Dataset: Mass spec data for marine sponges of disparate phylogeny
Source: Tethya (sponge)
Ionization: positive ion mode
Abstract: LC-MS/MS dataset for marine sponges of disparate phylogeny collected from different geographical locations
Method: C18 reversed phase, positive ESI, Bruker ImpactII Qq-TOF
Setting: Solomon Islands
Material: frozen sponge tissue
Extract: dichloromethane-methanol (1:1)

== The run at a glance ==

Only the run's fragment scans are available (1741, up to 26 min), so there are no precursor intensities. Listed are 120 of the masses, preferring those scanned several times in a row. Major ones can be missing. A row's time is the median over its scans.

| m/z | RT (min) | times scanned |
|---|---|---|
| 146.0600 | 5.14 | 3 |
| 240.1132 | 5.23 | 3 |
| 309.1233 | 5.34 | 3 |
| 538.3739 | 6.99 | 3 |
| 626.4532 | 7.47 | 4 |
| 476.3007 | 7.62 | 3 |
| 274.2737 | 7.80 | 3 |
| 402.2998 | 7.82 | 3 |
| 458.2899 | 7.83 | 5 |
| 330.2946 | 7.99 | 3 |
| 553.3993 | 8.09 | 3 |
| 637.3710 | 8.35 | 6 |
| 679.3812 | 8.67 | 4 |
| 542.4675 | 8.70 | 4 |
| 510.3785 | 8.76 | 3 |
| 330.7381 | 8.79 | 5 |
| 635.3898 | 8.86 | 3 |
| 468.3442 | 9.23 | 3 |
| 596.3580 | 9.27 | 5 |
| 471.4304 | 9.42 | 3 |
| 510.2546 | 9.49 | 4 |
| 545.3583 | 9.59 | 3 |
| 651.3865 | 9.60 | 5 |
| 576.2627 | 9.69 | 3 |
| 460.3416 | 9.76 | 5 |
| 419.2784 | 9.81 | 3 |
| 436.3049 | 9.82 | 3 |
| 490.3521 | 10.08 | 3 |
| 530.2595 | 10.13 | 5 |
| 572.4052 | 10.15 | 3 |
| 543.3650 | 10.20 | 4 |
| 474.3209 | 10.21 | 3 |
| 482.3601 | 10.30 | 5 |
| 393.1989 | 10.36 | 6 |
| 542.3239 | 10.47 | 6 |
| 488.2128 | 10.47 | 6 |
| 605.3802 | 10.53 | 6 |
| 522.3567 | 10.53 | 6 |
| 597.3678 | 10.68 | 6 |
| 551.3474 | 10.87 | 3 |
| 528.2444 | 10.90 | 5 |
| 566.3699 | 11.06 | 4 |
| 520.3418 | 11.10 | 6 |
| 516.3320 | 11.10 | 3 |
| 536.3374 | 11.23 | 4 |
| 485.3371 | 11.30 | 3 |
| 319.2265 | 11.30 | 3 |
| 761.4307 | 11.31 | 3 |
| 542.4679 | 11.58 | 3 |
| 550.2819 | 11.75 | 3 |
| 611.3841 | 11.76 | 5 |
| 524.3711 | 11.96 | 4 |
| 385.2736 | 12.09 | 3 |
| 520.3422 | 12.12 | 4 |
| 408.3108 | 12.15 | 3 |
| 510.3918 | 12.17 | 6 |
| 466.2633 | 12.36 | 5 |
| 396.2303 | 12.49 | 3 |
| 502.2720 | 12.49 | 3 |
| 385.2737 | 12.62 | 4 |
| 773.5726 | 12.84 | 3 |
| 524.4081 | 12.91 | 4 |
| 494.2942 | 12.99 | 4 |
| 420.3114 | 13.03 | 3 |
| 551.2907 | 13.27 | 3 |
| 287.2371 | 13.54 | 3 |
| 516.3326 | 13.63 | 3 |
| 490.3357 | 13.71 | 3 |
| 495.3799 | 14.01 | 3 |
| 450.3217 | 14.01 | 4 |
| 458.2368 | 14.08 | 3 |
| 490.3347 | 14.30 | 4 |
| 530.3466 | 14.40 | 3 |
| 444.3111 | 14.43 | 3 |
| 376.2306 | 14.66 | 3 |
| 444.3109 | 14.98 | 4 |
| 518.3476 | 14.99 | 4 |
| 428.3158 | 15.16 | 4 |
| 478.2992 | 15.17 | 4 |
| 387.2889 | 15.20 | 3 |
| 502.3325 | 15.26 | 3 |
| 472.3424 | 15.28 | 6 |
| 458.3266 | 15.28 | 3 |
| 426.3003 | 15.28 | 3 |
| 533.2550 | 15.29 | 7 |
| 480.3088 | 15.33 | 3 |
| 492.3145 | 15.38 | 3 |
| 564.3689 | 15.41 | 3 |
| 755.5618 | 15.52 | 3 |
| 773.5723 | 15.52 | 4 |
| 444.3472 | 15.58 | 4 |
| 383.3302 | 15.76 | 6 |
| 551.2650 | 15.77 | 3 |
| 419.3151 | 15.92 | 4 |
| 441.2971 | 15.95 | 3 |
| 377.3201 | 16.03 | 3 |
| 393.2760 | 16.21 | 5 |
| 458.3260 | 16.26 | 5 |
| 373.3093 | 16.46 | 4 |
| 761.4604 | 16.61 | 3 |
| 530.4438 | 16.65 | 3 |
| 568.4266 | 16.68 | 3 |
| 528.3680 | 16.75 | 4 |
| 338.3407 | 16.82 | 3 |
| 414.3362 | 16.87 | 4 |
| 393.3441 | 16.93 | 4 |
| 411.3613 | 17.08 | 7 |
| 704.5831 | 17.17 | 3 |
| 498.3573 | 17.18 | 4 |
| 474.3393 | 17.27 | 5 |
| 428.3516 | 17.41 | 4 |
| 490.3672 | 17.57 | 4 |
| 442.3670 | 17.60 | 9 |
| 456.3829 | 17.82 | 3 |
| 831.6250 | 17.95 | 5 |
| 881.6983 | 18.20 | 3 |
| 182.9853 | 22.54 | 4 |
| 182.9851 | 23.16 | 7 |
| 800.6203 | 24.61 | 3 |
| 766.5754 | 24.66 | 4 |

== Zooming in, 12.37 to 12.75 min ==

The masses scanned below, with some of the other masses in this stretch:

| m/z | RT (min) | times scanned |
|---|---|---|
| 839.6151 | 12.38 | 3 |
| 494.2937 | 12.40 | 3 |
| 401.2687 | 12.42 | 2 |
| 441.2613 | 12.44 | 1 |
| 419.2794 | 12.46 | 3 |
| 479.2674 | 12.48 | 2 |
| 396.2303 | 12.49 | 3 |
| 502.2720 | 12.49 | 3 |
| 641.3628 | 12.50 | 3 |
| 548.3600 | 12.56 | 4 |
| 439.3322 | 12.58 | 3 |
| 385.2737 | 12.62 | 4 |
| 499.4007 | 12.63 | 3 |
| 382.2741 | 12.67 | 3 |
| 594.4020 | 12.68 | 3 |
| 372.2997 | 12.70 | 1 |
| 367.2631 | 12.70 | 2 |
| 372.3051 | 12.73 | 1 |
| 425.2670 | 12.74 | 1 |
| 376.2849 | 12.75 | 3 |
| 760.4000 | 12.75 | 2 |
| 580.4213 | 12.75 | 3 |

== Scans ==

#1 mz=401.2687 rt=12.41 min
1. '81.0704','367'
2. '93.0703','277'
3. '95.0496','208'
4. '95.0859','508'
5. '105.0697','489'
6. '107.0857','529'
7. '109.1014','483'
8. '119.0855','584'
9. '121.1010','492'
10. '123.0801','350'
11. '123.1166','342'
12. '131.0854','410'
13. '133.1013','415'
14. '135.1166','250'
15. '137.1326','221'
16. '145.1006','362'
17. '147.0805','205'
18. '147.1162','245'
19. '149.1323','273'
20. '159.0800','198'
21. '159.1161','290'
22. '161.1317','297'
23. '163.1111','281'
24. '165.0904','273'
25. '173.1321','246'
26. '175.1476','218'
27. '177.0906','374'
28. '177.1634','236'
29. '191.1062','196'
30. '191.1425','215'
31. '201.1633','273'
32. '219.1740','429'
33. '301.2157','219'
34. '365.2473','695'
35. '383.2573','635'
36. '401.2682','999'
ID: The ion is C25H37O4+.
Assigned peaks:
m/z 81.0704 C6H9+
m/z 93.0703 C7H9+
m/z 95.0496 C6H7O+
m/z 95.0859 C7H11+
m/z 105.0697 C8H9+
m/z 107.0857 C8H11+
m/z 109.1014 C8H13+
m/z 119.0855 C9H11+
m/z 123.0801 C8H11O+
m/z 131.0854 C10H11+
m/z 133.1013 C10H13+
m/z 145.1006 C11H13+
m/z 147.0805 C10H11O+
m/z 147.1162 C11H15+
m/z 149.1323 C11H17+
m/z 159.0800 C11H11O+
m/z 159.1161 C12H15+
m/z 161.1317 C12H17+
m/z 163.1111 C11H15O+
m/z 165.0904 C10H13O2+
m/z 173.1321 C13H17+
m/z 175.1476 C13H19+
m/z 177.0906 C11H13O2+
m/z 177.1634 C13H21+
m/z 191.1062 C12H15O2+
m/z 191.1425 C13H19O+
m/z 201.1633 C15H21+
m/z 219.1740 C15H23O+ (C10H14O3 lost)
m/z 301.2157 C20H29O2+ (C5H8O2 lost)
m/z 365.2473 C25H33O2+ (2 H2O lost)
m/z 383.2573 C25H35O3+ (H2O lost)
m/z 401.2682 C25H37O4+ precursor

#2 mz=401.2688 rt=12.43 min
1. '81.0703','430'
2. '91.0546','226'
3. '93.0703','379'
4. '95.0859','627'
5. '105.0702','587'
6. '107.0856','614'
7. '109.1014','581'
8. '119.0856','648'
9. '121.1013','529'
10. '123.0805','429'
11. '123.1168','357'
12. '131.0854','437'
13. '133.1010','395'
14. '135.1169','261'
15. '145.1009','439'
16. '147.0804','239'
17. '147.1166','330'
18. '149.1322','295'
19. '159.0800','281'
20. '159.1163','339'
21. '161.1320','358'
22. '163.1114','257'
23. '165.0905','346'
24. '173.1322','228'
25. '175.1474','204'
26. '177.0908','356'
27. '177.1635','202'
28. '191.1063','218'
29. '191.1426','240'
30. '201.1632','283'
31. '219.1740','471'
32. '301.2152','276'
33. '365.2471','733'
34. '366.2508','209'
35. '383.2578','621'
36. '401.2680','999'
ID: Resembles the [M+H]+ spectrum of terpestacin (CC1=CCC2(C)C(=O)C(=O)C(=C(C)CO)C2CCC(C)C(O)CCC(C)=CCC1, m/z 403.2843); the precursor differs by -H2. 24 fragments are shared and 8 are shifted. So [M+H]+ of C25H36O4. Treat the relationship as a lead only.
Assigned peaks:
m/z 81.0703 C6H9+
m/z 91.0546 C7H7+
m/z 93.0703 C7H9+
m/z 95.0859 C7H11+
m/z 105.0702 C8H9+
m/z 107.0856 C8H11+
m/z 109.1014 C8H13+
m/z 119.0856 C9H11+
m/z 123.0805 C8H11O+
m/z 131.0854 C10H11+
m/z 133.1010 C10H13+
m/z 145.1009 C11H13+
m/z 147.0804 C10H11O+
m/z 147.1166 C11H15+
m/z 149.1322 C11H17+
m/z 159.0800 C11H11O+
m/z 159.1163 C12H15+
m/z 161.1320 C12H17+
m/z 173.1322 C13H17+
m/z 177.0908 C11H13O2+
m/z 365.2471 C25H33O2+ (2 H2O lost)
m/z 383.2578 C25H35O3+ (H2O lost)
m/z 401.2680 C25H37O4+ precursor

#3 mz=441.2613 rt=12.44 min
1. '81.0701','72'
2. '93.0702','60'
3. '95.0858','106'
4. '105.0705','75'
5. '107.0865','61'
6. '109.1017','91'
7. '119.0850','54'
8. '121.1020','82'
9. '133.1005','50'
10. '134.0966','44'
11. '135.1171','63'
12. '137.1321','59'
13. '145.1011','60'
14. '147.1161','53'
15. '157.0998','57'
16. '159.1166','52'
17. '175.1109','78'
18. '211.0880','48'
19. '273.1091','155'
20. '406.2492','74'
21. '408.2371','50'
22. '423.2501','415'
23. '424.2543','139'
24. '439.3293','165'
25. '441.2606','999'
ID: The ion is C25H38NaO5+. Class: Prenol lipids. Another ion of the same compound would help confirm this.
Assigned peaks:
m/z 81.0701 C6H9+
m/z 93.0702 C7H9+
m/z 95.0858 C7H11+
m/z 105.0705 C8H9+
m/z 107.0865 C8H11+
m/z 109.1017 C8H13+
m/z 119.0850 C9H11+
m/z 133.1005 C10H13+
m/z 145.1011 C11H13+
m/z 147.1161 C11H15+
m/z 159.1166 C12H15+
m/z 175.1109 C12H15O+
m/z 273.1091 C14H18NaO4+ (C11H20O lost)
m/z 423.2501 C25H36NaO4+ (H2O lost)
m/z 441.2606 C25H38NaO5+ precursor

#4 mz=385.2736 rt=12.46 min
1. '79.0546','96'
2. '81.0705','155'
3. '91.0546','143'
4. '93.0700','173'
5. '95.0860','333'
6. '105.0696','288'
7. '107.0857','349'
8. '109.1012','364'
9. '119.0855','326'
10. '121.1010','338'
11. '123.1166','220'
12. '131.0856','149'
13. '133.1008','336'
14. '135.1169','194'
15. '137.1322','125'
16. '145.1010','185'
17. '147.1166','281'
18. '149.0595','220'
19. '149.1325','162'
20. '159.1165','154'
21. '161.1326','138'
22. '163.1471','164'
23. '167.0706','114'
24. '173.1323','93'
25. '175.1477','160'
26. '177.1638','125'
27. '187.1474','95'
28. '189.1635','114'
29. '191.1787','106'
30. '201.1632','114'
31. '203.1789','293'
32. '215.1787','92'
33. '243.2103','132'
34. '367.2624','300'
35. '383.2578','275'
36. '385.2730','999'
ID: The ion is C25H37O3+. Class: Prenol lipids.
Assigned peaks:
m/z 79.0546 C6H7+
m/z 81.0705 C6H9+
m/z 91.0546 C7H7+
m/z 93.0700 C7H9+
m/z 95.0860 C7H11+
m/z 105.0696 C8H9+
m/z 107.0857 C8H11+
m/z 109.1012 C8H13+
m/z 119.0855 C9H11+
m/z 131.0856 C10H11+
m/z 133.1008 C10H13+
m/z 145.1010 C11H13+
m/z 147.1166 C11H15+
m/z 149.0595 C9H9O2+
m/z 149.1325 C11H17+
m/z 159.1165 C12H15+
m/z 161.1326 C12H17+
m/z 163.1471 C12H19+
m/z 167.0706 C9H11O3+
m/z 173.1323 C13H17+
m/z 175.1477 C13H19+
m/z 177.1638 C13H21+
m/z 187.1474 C14H19+ (C11H18O3 lost)
m/z 189.1635 C14H21+ (C11H16O3 lost)
m/z 191.1787 C14H23+ (C11H14O3 lost)
m/z 201.1632 C15H21+ (C10H16O3 lost)
m/z 203.1789 C15H23+ (C10H14O3 lost)
m/z 215.1787 C16H23+ (C9H14O3 lost)
m/z 243.2103 C18H27+ (C7H10O3 lost)
m/z 367.2624 C25H35O2+ (H2O lost)
m/z 385.2730 C25H37O3+ precursor

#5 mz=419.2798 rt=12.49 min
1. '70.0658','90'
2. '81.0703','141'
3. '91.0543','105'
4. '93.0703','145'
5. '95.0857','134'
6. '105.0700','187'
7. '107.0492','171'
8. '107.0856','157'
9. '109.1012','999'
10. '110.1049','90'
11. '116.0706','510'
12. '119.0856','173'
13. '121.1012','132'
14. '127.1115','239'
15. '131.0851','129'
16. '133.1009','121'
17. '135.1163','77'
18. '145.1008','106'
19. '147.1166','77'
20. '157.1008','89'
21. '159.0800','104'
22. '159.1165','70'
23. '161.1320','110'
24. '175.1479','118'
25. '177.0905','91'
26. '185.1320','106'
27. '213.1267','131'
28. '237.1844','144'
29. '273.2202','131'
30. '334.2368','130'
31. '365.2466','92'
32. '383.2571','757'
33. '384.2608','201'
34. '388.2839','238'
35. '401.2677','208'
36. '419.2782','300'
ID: The ion is C25H39O5+. Class: Prenol lipids.
Assigned peaks:
m/z 81.0703 C6H9+
m/z 91.0543 C7H7+
m/z 93.0703 C7H9+
m/z 95.0857 C7H11+
m/z 105.0700 C8H9+
m/z 107.0492 C7H7O+
m/z 107.0856 C8H11+
m/z 109.1012 C8H13+
m/z 119.0856 C9H11+
m/z 127.1115 C8H15O+
m/z 131.0851 C10H11+
m/z 133.1009 C10H13+
m/z 145.1008 C11H13+
m/z 147.1166 C11H15+
m/z 157.1008 C12H13+
m/z 159.0800 C11H11O+
m/z 159.1165 C12H15+
m/z 161.1320 C12H17+
m/z 175.1479 C13H19+
m/z 177.0905 C11H13O2+
m/z 185.1320 C14H17+
m/z 213.1267 C15H17O+
m/z 237.1844 C15H25O2+ (C10H14O3 lost)
m/z 273.2202 C19H29O+ (C6H10O4 lost)
m/z 365.2466 C25H33O2+ (3 H2O lost)
m/z 383.2571 C25H35O3+ (2 H2O lost)
m/z 401.2677 C25H37O4+ (H2O lost)
m/z 419.2782 C25H39O5+ precursor

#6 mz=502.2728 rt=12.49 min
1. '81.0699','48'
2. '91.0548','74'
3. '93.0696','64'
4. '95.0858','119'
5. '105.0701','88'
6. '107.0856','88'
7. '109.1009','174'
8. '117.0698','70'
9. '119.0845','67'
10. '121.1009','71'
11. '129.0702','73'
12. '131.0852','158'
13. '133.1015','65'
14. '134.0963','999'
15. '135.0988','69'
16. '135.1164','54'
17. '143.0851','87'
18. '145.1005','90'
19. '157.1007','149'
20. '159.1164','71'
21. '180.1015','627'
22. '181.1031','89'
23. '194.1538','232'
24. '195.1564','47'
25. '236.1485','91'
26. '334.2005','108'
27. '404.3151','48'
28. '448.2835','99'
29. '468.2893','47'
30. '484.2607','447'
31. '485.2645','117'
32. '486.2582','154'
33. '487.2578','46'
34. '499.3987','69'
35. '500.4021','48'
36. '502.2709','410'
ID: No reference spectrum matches. Formula: undetermined. Neutral losses: H2O to 484.2607. By mass alone: 159.1164 C12H15+, 157.1007 C12H13+, 143.0851 C11H11+, 134.0963 C9H12N+, 133.1015 C10H13+, 131.0852 C10H11+, 129.0702 C10H9+, 117.0698 C9H9+, 109.1009 C8H13+, 107.0856 C8H11+, 105.0701 C8H9+, 95.0858 C7H11+, 93.0696 C7H9+, 91.0548 C7H7+.

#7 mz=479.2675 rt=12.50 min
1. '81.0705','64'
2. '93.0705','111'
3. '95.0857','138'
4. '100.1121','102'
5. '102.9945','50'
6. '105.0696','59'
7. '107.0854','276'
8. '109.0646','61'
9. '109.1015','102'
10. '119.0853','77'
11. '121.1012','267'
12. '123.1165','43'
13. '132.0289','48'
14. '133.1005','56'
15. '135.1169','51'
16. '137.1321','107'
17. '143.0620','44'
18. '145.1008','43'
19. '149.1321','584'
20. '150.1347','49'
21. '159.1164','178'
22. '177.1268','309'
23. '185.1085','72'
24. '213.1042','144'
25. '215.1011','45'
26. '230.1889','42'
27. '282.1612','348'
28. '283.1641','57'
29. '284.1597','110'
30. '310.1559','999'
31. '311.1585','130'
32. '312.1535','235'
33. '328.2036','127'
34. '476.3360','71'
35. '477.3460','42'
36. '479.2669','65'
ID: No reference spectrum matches. Formula: undetermined. By mass alone: 159.1164 C12H15+, 149.1321 C11H17+, 119.0853 C9H11+, 109.1015 C8H13+, 107.0854 C8H11+, 105.0696 C8H9+, 100.1121 C6H14N+, 95.0857 C7H11+, 93.0705 C7H9+, 81.0705 C6H9+.

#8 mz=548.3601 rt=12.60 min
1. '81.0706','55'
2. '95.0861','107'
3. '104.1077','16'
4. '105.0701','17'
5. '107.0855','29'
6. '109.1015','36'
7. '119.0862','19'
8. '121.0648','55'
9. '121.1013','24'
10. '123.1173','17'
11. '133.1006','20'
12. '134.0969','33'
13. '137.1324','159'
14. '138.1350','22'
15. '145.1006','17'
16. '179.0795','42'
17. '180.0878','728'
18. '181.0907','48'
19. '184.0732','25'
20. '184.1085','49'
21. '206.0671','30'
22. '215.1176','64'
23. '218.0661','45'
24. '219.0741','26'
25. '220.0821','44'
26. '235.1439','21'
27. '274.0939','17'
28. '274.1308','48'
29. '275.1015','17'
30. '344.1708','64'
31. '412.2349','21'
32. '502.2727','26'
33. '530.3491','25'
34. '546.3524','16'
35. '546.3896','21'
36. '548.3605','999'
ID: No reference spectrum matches. Formula: undetermined. By mass alone: 95.0861 C7H11+, 81.0706 C6H9+.

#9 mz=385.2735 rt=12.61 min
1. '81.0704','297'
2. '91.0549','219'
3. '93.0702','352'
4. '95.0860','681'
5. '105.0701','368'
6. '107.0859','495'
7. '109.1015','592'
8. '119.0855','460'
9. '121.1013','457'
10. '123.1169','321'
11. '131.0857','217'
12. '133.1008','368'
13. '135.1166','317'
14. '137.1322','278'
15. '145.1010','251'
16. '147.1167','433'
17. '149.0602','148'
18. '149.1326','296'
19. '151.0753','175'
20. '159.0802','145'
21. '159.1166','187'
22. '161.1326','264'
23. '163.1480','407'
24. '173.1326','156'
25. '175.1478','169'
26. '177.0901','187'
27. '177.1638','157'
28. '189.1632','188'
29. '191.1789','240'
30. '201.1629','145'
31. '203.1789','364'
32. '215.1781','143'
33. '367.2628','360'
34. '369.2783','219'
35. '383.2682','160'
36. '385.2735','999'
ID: The ion is C25H37O3+.
Assigned peaks:
m/z 81.0704 C6H9+
m/z 91.0549 C7H7+
m/z 93.0702 C7H9+
m/z 95.0860 C7H11+
m/z 105.0701 C8H9+
m/z 107.0859 C8H11+
m/z 109.1015 C8H13+
m/z 119.0855 C9H11+
m/z 131.0857 C10H11+
m/z 133.1008 C10H13+
m/z 145.1010 C11H13+
m/z 147.1167 C11H15+
m/z 149.0602 C9H9O2+
m/z 149.1326 C11H17+
m/z 151.0753 C9H11O2+
m/z 159.0802 C11H11O+
m/z 159.1166 C12H15+
m/z 161.1326 C12H17+
m/z 163.1480 C12H19+
m/z 173.1326 C13H17+
m/z 175.1478 C13H19+
m/z 177.0901 C11H13O2+
m/z 177.1638 C13H21+
m/z 189.1632 C14H21+ (C11H16O3 lost)
m/z 191.1789 C14H23+ (C11H14O3 lost)
m/z 201.1629 C15H21+ (C10H16O3 lost)
m/z 203.1789 C15H23+ (C10H14O3 lost)
m/z 215.1781 C16H23+ (C9H14O3 lost)
m/z 367.2628 C25H35O2+ (H2O lost)

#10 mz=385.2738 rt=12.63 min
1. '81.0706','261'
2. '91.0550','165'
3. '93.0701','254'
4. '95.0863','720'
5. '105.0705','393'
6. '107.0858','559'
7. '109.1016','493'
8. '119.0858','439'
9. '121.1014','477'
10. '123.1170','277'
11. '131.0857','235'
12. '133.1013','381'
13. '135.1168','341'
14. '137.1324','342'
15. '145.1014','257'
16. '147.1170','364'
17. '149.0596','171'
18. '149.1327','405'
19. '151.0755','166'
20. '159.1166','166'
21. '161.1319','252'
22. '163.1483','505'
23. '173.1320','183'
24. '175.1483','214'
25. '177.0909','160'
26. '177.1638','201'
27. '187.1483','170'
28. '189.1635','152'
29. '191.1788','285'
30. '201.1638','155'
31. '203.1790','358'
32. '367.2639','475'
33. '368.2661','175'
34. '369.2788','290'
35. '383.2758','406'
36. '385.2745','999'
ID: The ion is C25H37O3+.
Assigned peaks:
m/z 81.0706 C6H9+
m/z 91.0550 C7H7+
m/z 93.0701 C7H9+
m/z 95.0863 C7H11+
m/z 105.0705 C8H9+
m/z 107.0858 C8H11+
m/z 109.1016 C8H13+
m/z 119.0858 C9H11+
m/z 131.0857 C10H11+
m/z 133.1013 C10H13+
m/z 145.1014 C11H13+
m/z 147.1170 C11H15+
m/z 149.0596 C9H9O2+
m/z 149.1327 C11H17+
m/z 151.0755 C9H11O2+
m/z 159.1166 C12H15+
m/z 161.1319 C12H17+
m/z 163.1483 C12H19+
m/z 173.1320 C13H17+
m/z 175.1483 C13H19+
m/z 177.0909 C11H13O2+
m/z 177.1638 C13H21+
m/z 187.1483 C14H19+ (C11H18O3 lost)
m/z 189.1635 C14H21+ (C11H16O3 lost)
m/z 191.1788 C14H23+ (C11H14O3 lost)
m/z 201.1638 C15H21+ (C10H16O3 lost)
m/z 203.1790 C15H23+ (C10H14O3 lost)
m/z 367.2639 C25H35O2+ (H2O lost)
m/z 385.2745 C25H37O3+ precursor

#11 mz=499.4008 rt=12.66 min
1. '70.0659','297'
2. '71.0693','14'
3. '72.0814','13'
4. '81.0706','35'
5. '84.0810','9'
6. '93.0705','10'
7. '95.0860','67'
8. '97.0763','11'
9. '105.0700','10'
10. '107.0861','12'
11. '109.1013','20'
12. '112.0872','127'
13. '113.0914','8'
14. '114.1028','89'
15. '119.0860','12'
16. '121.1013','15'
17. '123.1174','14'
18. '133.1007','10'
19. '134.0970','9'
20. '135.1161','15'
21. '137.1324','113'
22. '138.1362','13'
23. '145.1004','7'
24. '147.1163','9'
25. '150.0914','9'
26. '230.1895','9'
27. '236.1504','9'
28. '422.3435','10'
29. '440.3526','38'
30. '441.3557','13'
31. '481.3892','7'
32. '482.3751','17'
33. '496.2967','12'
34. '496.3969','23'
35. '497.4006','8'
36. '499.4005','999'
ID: Ion C30H51N4O2+, likely [M+H]+ of C30H50N4O2; structure open.
Assigned peaks:
m/z 70.0659 C4H8N+
m/z 72.0814 C4H10N+
m/z 81.0706 C6H9+
m/z 95.0860 C7H11+
m/z 109.1013 C8H13+
m/z 112.0872 C5H10N3+
m/z 114.1028 C5H12N3+
m/z 119.0860 C9H11+
m/z 440.3526 C29H46NO2+ (CH5N3 lost)
m/z 482.3751 C30H48N3O2+ (NH3 lost)
m/z 499.4005 C30H51N4O2+ precursor

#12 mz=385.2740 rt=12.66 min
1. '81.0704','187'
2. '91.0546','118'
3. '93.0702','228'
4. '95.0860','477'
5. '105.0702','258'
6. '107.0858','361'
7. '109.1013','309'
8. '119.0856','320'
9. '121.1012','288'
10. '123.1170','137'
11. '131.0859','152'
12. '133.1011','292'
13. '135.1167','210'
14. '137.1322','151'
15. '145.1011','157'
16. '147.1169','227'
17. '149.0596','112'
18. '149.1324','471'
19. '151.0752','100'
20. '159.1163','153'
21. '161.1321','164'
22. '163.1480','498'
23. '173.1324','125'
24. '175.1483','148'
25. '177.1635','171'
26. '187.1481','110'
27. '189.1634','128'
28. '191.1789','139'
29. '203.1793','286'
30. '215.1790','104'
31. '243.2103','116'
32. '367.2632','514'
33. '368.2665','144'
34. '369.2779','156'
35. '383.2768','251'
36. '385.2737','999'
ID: The ion is C25H37O3+.
Assigned peaks:
m/z 81.0704 C6H9+
m/z 91.0546 C7H7+
m/z 93.0702 C7H9+
m/z 95.0860 C7H11+
m/z 105.0702 C8H9+
m/z 107.0858 C8H11+
m/z 109.1013 C8H13+
m/z 119.0856 C9H11+
m/z 131.0859 C10H11+
m/z 133.1011 C10H13+
m/z 145.1011 C11H13+
m/z 147.1169 C11H15+
m/z 149.0596 C9H9O2+
m/z 149.1324 C11H17+
m/z 151.0752 C9H11O2+
m/z 159.1163 C12H15+
m/z 161.1321 C12H17+
m/z 163.1480 C12H19+
m/z 173.1324 C13H17+
m/z 175.1483 C13H19+
m/z 177.1635 C13H21+
m/z 187.1481 C14H19+ (C11H18O3 lost)
m/z 189.1634 C14H21+ (C11H16O3 lost)
m/z 191.1789 C14H23+ (C11H14O3 lost)
m/z 203.1793 C15H23+ (C10H14O3 lost)
m/z 215.1790 C16H23+ (C9H14O3 lost)
m/z 243.2103 C18H27+ (C7H10O3 lost)
m/z 367.2632 C25H35O2+ (H2O lost)
m/z 385.2737 C25H37O3+ precursor

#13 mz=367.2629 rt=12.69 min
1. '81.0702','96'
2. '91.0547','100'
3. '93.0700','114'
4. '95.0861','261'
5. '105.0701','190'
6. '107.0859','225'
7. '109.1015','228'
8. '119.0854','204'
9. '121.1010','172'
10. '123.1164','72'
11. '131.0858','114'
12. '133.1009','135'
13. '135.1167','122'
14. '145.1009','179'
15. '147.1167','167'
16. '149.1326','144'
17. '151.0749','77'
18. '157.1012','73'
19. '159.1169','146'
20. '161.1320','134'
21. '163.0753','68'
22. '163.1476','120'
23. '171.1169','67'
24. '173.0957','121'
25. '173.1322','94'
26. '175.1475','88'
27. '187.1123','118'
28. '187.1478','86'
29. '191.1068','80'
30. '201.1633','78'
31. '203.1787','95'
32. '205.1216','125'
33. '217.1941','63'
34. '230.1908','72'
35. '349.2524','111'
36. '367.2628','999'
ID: The ion is C25H35O2+.
Assigned peaks:
m/z 81.0702 C6H9+
m/z 91.0547 C7H7+
m/z 93.0700 C7H9+
m/z 95.0861 C7H11+
m/z 105.0701 C8H9+
m/z 107.0859 C8H11+
m/z 109.1015 C8H13+
m/z 119.0854 C9H11+
m/z 131.0858 C10H11+
m/z 133.1009 C10H13+
m/z 145.1009 C11H13+
m/z 147.1167 C11H15+
m/z 149.1326 C11H17+
m/z 151.0749 C9H11O2+
m/z 157.1012 C12H13+
m/z 159.1169 C12H15+
m/z 161.1320 C12H17+
m/z 163.0753 C10H11O2+
m/z 163.1476 C12H19+
m/z 171.1169 C13H15+ (C12H20O2 lost)
m/z 173.0957 C12H13O+ (C13H22O lost)
m/z 173.1322 C13H17+ (C12H18O2 lost)
m/z 175.1475 C13H19+ (C12H16O2 lost)
m/z 187.1123 C13H15O+ (C12H20O lost)
m/z 187.1478 C14H19+ (C11H16O2 lost)
m/z 191.1068 C12H15O2+ (C13H20 lost)
m/z 201.1633 C15H21+ (C10H14O2 lost)
m/z 203.1787 C15H23+ (C10H12O2 lost)
m/z 205.1216 C13H17O2+ (C12H18 lost)
m/z 217.1941 C16H25+ (C9H10O2 lost)
m/z 349.2524 C25H33O+ (H2O lost)
m/z 367.2628 C25H35O2+ precursor

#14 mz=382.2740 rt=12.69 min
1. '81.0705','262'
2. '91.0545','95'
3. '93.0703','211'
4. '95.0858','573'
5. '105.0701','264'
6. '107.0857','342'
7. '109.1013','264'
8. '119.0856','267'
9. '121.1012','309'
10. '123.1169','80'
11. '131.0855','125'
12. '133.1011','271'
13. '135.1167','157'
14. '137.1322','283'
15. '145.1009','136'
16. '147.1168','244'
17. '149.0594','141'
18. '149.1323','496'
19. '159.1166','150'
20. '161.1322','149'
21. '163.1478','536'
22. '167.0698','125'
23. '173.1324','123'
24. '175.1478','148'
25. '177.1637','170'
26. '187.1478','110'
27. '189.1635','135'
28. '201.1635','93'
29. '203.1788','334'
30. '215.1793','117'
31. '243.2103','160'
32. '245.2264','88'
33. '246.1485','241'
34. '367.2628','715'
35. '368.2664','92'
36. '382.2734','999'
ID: Tentative composition C25H36NO2+. Another ion of the same compound would help confirm this.
Assigned peaks:
m/z 81.0705 C6H9+
m/z 91.0545 C7H7+
m/z 93.0703 C7H9+
m/z 95.0858 C7H11+
m/z 105.0701 C8H9+
m/z 107.0857 C8H11+
m/z 109.1013 C8H13+
m/z 119.0856 C9H11+
m/z 131.0855 C10H11+
m/z 133.1011 C10H13+
m/z 145.1009 C11H13+
m/z 147.1168 C11H15+
m/z 149.0594 C9H9O2+
m/z 149.1323 C11H17+
m/z 159.1166 C12H15+
m/z 161.1322 C12H17+
m/z 163.1478 C12H19+
m/z 173.1324 C13H17+
m/z 175.1478 C13H19+
m/z 177.1637 C13H21+
m/z 187.1478 C14H19+ (C11H17NO2 lost)
m/z 189.1635 C14H21+ (C11H15NO2 lost)
m/z 201.1635 C15H21+ (C10H15NO2 lost)
m/z 203.1788 C15H23+ (C10H13NO2 lost)
m/z 215.1793 C16H23+ (C9H13NO2 lost)
m/z 243.2103 C18H27+ (C7H9NO2 lost)
m/z 245.2264 C18H29+ (C7H7NO2 lost)
m/z 246.1485 C15H20NO2+ (C10H16 lost)
m/z 382.2734 C25H36NO2+ precursor

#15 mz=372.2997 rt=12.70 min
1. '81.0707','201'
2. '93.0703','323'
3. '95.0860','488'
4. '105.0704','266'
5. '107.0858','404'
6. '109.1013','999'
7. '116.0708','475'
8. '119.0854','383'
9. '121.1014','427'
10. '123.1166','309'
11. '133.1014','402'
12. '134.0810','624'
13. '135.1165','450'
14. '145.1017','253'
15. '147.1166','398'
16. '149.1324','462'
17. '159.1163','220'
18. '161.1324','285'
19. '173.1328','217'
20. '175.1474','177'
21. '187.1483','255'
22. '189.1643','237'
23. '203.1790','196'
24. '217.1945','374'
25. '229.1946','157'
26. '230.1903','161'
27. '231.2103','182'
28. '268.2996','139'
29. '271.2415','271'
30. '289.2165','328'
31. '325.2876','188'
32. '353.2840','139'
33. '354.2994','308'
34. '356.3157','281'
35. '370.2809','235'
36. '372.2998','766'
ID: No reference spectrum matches. Formula: undetermined. By mass alone: 173.1328 C13H17+, 161.1324 C12H17+, 159.1163 C12H15+, 149.1324 C11H17+, 147.1166 C11H15+, 145.1017 C11H13+, 134.0810 C5H12NO3+, 133.1014 C10H13+, 119.0854 C9H11+, 116.0708 C5H10NO2+, 109.1013 C8H13+, 107.0858 C8H11+, 105.0704 C8H9+, 95.0860 C7H11+, 93.0703 C7H9+, 81.0707 C6H9+.

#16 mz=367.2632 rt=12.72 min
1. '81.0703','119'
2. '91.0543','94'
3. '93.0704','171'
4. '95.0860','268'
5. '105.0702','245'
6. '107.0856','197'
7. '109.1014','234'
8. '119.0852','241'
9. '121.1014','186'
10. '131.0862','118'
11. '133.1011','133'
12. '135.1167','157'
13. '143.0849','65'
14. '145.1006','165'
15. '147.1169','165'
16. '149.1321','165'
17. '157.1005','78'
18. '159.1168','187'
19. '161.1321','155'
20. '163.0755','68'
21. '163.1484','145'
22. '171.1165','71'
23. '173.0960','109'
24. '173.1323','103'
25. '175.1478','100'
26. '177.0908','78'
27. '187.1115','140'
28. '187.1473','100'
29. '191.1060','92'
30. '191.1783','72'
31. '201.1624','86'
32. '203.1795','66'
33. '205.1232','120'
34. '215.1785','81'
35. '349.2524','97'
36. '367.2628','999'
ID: The ion is C25H35O2+.
Assigned peaks:
m/z 81.0703 C6H9+
m/z 91.0543 C7H7+
m/z 93.0704 C7H9+
m/z 95.0860 C7H11+
m/z 105.0702 C8H9+
m/z 107.0856 C8H11+
m/z 109.1014 C8H13+
m/z 119.0852 C9H11+
m/z 131.0862 C10H11+
m/z 133.1011 C10H13+
m/z 143.0849 C11H11+
m/z 145.1006 C11H13+
m/z 147.1169 C11H15+
m/z 149.1321 C11H17+
m/z 157.1005 C12H13+
m/z 159.1168 C12H15+
m/z 161.1321 C12H17+
m/z 163.0755 C10H11O2+
m/z 163.1484 C12H19+
m/z 171.1165 C13H15+ (C12H20O2 lost)
m/z 173.0960 C12H13O+ (C13H22O lost)
m/z 173.1323 C13H17+ (C12H18O2 lost)
m/z 175.1478 C13H19+ (C12H16O2 lost)
m/z 177.0908 C11H13O2+ (C14H22 lost)
m/z 187.1115 C13H15O+ (C12H20O lost)
m/z 187.1473 C14H19+ (C11H16O2 lost)
m/z 191.1060 C12H15O2+ (C13H20 lost)
m/z 191.1783 C14H23+ (C11H12O2 lost)
m/z 201.1624 C15H21+ (C10H14O2 lost)
m/z 203.1795 C15H23+ (C10H12O2 lost)
m/z 205.1232 C13H17O2+ (C12H18 lost)
m/z 215.1785 C16H23+ (C9H12O2 lost)
m/z 349.2524 C25H33O+ (H2O lost)
m/z 367.2628 C25H35O2+ precursor

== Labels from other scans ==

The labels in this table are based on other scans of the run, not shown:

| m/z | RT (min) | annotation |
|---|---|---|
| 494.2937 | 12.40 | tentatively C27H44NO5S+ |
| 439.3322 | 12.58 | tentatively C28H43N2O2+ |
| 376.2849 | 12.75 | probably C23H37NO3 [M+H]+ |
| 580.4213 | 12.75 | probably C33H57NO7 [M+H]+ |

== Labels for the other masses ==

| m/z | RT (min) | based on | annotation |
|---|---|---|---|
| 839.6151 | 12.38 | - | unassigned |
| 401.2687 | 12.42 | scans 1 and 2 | probably C25H36O4 [M+H]+ |
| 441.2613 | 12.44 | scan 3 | probably C25H38NaO5+ |
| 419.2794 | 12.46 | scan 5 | C25H39O5+ |
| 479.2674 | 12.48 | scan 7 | unassigned |
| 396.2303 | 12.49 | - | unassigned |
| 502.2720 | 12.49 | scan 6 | unassigned |
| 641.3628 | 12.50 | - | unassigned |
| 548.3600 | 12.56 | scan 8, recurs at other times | unassigned (perhaps background, or a peak's tail) |
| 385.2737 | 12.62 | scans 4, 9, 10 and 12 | C25H37O3+ |
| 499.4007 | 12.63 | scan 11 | probably C30H50N4O2 [M+H]+ |
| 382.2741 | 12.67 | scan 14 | tentatively C25H36NO2+ |
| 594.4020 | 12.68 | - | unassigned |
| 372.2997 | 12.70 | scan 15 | unassigned |
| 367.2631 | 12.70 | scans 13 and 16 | C25H35O2+ |
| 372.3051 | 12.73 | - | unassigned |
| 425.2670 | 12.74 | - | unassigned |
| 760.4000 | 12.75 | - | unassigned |